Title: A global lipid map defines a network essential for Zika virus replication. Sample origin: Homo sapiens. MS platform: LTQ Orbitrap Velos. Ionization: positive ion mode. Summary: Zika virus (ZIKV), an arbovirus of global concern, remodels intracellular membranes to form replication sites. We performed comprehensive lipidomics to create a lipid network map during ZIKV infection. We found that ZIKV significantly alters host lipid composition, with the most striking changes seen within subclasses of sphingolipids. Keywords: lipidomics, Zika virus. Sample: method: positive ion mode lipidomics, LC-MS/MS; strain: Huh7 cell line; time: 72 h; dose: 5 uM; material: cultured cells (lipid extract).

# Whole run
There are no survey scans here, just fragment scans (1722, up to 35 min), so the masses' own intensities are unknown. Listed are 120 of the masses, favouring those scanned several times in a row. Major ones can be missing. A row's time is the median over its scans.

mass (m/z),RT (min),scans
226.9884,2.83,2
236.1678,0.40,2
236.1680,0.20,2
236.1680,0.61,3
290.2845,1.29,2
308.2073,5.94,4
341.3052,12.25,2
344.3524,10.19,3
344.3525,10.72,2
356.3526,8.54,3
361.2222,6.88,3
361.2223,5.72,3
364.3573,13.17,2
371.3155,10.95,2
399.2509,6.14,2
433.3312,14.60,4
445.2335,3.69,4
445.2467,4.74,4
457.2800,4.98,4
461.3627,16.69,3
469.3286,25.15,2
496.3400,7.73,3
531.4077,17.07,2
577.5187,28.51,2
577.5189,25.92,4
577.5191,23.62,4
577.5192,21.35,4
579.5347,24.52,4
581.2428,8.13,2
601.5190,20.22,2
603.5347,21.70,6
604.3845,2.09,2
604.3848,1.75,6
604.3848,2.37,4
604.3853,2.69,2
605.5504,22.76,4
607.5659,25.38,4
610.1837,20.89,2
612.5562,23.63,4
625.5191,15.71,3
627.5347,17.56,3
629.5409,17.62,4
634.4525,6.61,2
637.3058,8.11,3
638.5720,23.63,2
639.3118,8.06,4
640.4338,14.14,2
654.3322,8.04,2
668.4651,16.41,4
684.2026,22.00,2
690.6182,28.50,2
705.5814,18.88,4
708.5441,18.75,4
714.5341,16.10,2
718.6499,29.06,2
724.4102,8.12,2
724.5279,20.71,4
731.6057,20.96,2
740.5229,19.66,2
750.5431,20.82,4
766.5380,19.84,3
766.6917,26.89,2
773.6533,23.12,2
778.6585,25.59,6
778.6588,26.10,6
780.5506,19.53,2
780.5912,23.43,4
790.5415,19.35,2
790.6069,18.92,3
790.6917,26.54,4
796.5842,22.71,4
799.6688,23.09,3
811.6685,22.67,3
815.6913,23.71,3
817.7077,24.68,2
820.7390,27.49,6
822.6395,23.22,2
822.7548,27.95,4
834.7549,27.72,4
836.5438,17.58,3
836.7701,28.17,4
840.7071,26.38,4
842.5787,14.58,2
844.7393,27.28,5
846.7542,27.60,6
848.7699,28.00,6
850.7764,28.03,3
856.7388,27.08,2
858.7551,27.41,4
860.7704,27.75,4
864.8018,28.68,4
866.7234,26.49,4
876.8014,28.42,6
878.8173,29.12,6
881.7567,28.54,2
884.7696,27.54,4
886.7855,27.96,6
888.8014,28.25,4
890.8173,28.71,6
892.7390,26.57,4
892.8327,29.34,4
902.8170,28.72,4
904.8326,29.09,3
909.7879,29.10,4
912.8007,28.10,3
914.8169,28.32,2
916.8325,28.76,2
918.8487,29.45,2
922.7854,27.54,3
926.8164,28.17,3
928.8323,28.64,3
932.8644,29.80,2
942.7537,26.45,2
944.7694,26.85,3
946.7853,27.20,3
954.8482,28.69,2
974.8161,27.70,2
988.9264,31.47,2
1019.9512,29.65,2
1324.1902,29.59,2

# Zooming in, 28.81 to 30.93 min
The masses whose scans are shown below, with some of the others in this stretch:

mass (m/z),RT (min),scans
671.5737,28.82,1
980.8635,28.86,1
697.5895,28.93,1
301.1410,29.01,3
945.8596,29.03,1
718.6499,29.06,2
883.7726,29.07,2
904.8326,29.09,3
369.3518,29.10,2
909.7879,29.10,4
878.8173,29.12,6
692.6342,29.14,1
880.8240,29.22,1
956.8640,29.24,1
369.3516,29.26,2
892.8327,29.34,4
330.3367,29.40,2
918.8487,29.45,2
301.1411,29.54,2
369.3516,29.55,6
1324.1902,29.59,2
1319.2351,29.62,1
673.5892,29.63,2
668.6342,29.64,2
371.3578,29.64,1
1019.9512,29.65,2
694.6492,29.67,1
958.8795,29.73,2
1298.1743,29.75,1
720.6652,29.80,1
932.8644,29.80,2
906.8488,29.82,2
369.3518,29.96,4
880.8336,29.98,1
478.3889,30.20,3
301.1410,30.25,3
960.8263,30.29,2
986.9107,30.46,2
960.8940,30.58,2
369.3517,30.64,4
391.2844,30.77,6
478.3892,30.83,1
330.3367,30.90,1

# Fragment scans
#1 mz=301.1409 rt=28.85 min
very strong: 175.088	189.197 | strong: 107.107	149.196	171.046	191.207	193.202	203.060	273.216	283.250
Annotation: Tentative composition C16H22NaO4+. This scan alone may not settle the call. Some main peaks are unassigned, so the spectrum may be mixed.

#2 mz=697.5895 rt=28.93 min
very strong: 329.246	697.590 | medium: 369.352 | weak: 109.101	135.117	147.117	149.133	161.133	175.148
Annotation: C47H78NaO2+; most likely C47H78O2 as [M+Na]+. No structure assigned. Confidence 0.95. Likely class: Steroids and steroid derivatives.
Annotated peaks: 147.117 C11H15+; 161.133 C12H17+; 329.246 C20H34NaO2+; 369.352 C27H45+; 697.590 C47H78NaO2+ (precursor)

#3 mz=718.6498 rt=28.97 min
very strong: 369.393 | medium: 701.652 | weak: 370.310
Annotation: Tentative composition C49H84NO2+.

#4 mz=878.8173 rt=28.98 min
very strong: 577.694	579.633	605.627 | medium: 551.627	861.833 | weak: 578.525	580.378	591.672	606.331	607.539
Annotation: Tentative composition C55H108NO6+.

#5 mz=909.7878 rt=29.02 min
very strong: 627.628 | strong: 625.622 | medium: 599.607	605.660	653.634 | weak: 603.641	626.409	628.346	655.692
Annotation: C57H106NaO6+; most likely C57H106O6 as [M+Na]+. No structure assigned. Confidence 0.89. Likely class: Glycerolipids. This scan alone may not settle the call.
Annotated peaks: 605.660 C42H85O+; 627.628 C40H83O4+

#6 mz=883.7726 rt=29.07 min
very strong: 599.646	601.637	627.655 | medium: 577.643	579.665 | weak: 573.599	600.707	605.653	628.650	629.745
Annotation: Composition C55H104NaO6+; not identified further. This scan alone may not settle the call.

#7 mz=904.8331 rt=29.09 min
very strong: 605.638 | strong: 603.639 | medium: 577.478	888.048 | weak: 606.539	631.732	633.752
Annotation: Comes out with scan 5, and together they fit one molecule, C57H106O6, as [M+Na]+ there and [M+NH4]+ here. The ion is then C57H110NO6+.

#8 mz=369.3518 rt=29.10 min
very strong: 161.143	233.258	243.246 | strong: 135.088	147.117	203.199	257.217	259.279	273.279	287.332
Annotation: Composition C27H45+; not identified further. This scan alone may not settle the call. Some main peaks are unassigned, so the spectrum may be mixed.

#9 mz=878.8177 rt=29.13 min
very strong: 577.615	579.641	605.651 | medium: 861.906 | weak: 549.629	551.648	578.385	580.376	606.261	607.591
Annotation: Tentative composition C55H108NO6+.

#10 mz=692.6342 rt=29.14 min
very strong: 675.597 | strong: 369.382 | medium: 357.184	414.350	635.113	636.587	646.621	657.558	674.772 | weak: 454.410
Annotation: Tentative composition C47H82NO2+. This scan alone may not settle the call.

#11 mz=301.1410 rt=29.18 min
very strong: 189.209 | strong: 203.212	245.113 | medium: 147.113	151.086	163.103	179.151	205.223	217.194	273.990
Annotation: Tentative composition C16H22NaO4+. This scan alone may not settle the call. Some main peaks are unassigned, so the spectrum may be mixed.

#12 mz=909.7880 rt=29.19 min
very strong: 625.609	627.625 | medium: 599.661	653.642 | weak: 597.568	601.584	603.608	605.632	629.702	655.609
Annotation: Composition C57H106NaO6+; not identified further. This scan alone may not settle the call.

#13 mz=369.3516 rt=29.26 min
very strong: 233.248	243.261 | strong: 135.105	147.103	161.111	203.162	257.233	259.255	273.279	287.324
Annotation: Composition C27H45+; not identified further. This scan alone may not settle the call. Some main peaks are unassigned, so the spectrum may be mixed.

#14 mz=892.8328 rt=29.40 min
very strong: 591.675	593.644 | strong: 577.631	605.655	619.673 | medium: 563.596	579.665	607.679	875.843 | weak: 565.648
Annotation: Tentative composition C56H110NO6+. This scan alone may not settle the call.

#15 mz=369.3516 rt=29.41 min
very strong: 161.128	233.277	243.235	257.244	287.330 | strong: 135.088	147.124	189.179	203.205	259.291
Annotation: Tentative composition C27H45+. This scan alone may not settle the call. Some main peaks are unassigned, so the spectrum may be mixed.

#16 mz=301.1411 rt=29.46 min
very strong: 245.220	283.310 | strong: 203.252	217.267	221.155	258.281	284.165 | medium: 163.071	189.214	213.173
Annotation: Tentative composition C16H22NaO4+. This scan alone may not settle the call. Some main peaks are unassigned, so the spectrum may be mixed.

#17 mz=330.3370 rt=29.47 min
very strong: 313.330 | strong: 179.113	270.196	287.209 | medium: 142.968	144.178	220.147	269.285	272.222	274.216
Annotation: Tentative composition C20H44NO2+.

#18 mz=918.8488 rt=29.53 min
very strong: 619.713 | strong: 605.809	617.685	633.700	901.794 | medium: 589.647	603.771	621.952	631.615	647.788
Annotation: Tentative composition C58H112NO6+.

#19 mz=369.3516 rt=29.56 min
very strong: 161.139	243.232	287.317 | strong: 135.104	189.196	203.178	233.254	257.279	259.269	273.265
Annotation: Composition C27H45+; not identified further. This scan alone may not settle the call. Some main peaks are unassigned, so the spectrum may be mixed.

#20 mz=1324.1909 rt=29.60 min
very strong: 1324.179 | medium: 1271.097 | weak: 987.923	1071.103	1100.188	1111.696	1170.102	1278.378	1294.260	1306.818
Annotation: Composition C90H156NaO4+; not identified further. Another ion of the same compound would help confirm this.

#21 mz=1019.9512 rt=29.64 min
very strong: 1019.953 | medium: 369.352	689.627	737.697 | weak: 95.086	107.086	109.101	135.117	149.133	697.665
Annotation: By mass alone: 149.133 C11H17+, 135.117 C10H15+, 109.101 C8H13+, 107.086 C8H11+, 95.086 C7H11+.

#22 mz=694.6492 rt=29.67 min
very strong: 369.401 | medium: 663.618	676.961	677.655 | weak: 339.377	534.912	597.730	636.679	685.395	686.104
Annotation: Tentative composition C47H84NO2+. Another ion of the same compound would help confirm this. Some main peaks are unassigned, so the spectrum may be mixed.

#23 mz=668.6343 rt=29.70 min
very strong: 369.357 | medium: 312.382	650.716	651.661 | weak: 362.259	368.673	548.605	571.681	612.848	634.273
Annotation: Composition C45H82NO2+; not identified further.

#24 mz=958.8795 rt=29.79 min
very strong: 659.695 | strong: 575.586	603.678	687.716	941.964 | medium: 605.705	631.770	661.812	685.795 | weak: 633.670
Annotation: Tentative composition C61H116NO6+.

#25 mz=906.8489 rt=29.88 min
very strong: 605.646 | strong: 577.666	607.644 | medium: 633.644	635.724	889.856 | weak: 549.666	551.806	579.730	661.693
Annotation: Tentative composition C57H112NO6+. Confidence 0.76.
Annotated peaks: 577.666 C41H85+

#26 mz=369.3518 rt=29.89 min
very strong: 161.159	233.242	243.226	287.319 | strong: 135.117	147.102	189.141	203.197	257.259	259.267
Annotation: Composition C27H45+; not identified further. This scan alone may not settle the call. Some main peaks are unassigned, so the spectrum may be mixed.

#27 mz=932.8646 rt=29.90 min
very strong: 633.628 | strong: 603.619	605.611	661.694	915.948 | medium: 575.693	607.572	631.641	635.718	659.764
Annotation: Tentative composition C59H114NO6+.

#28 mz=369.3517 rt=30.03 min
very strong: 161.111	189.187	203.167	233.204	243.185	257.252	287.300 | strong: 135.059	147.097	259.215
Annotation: Composition C27H45+; not identified further. This scan alone may not settle the call. Some main peaks are unassigned, so the spectrum may be mixed.

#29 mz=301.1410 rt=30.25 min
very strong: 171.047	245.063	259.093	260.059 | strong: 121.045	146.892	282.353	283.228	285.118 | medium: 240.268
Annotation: Tentative composition C16H22NaO4+. This scan alone may not settle the call.

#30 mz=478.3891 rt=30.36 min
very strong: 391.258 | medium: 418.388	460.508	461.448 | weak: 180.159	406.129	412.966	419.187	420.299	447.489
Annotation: Tentative composition C29H52NO4+. Some main peaks are unassigned, so the spectrum may be mixed.

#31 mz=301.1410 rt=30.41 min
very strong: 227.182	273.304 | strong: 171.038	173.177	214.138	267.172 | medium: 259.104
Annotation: Tentative composition C16H22NaO4+. This scan alone may not settle the call.

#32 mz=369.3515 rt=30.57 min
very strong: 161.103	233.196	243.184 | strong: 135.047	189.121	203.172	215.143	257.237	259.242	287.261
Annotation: Composition C27H45+; not identified further. This scan alone may not settle the call. Some main peaks are unassigned, so the spectrum may be mixed.

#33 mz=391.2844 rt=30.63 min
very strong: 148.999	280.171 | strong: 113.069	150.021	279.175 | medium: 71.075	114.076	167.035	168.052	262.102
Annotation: Tentative composition C24H39O4+. This scan alone may not settle the call. Some main peaks are unassigned, so the spectrum may be mixed.

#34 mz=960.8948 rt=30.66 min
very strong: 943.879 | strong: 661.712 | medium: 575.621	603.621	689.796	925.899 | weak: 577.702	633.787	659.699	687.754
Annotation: Tentative composition C61H118NO6+.

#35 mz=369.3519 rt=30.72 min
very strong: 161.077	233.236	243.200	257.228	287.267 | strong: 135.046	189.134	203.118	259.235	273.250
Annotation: Composition C27H45+; not identified further. This scan alone may not settle the call. Some main peaks are unassigned, so the spectrum may be mixed.

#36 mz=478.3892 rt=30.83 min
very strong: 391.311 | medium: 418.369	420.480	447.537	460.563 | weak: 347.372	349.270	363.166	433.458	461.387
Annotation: Tentative composition C29H52NO4+.

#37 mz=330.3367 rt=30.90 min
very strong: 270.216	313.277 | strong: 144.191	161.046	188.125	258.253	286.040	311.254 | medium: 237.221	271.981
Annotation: Tentative composition C20H44NO2+. Some main peaks are unassigned, so the spectrum may be mixed.

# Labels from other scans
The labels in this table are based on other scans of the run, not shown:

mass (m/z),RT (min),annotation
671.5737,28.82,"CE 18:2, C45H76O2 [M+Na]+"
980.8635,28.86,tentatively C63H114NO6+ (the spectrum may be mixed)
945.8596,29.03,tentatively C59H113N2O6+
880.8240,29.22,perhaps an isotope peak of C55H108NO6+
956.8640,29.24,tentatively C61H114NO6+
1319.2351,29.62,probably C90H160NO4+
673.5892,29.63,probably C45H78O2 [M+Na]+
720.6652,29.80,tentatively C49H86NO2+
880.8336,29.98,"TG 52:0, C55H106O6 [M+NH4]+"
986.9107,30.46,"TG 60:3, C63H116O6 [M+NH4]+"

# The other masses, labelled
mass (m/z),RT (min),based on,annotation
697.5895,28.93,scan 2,probably C47H78O2 [M+Na]+
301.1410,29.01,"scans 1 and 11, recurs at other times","tentatively C16H22NaO4+ (the spectrum may be mixed) (perhaps background, or a peak's tail)"
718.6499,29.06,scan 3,tentatively C49H84NO2+
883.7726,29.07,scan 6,probably C55H104NaO6+
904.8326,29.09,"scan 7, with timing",probably [M+NH4]+ of the molecule that gives 909.7879 (C57H106O6)
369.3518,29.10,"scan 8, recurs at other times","probably C27H45+ (the spectrum may be mixed) (perhaps background, or a peak's tail)"
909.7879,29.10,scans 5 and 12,probably C57H106O6 [M+Na]+
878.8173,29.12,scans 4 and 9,tentatively C55H108NO6+
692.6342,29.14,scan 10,tentatively C47H82NO2+
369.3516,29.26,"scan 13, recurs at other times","probably C27H45+ (the spectrum may be mixed) (perhaps background, or a peak's tail)"
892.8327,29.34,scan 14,tentatively C56H110NO6+
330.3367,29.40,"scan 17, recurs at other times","tentatively C20H44NO2+ (perhaps background, or a peak's tail)"
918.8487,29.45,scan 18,tentatively C58H112NO6+
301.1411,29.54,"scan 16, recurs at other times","tentatively C16H22NaO4+ (the spectrum may be mixed) (perhaps background, or a peak's tail)"
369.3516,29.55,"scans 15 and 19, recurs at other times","tentatively C27H45+ (the spectrum may be mixed) (perhaps background, or a peak's tail)"
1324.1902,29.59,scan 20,probably C90H156NaO4+
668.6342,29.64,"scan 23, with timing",probably [M+NH4]+ of the molecule that gives 673.5892 (C45H78O2)
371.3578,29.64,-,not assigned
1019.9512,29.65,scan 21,not assigned
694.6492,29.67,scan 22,tentatively C47H84NO2+ (the spectrum may be mixed)
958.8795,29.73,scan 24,tentatively C61H116NO6+
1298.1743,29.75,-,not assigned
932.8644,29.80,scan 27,tentatively C59H114NO6+
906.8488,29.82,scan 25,tentatively C57H112NO6+
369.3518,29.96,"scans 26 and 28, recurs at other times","probably C27H45+ (the spectrum may be mixed) (perhaps background, or a peak's tail)"
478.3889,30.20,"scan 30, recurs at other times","tentatively C29H52NO4+ (the spectrum may be mixed) (perhaps background, or a peak's tail)"
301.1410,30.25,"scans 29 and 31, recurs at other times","tentatively C16H22NaO4+ (perhaps background, or a peak's tail)"
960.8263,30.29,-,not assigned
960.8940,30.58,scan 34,tentatively C61H118NO6+
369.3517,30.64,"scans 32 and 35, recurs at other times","probably C27H45+ (the spectrum may be mixed) (perhaps background, or a peak's tail)"
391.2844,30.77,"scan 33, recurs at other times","tentatively C24H39O4+ (the spectrum may be mixed) (perhaps background, or a peak's tail)"
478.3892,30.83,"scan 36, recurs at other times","tentatively C29H52NO4+ (perhaps background, or a peak's tail)"
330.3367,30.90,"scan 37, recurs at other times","tentatively C20H44NO2+ (the spectrum may be mixed) (perhaps background, or a peak's tail)"

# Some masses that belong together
- At 29.10 min, 2 masses probably come from one molecule, C57H106O6: 909.7879 [M+Na]+ and 904.8326 [M+NH4]+.
- At 29.63 min, 2 masses probably come from one molecule, C45H78O2: 673.5892 [M+Na]+ and 668.6342 [M+NH4]+.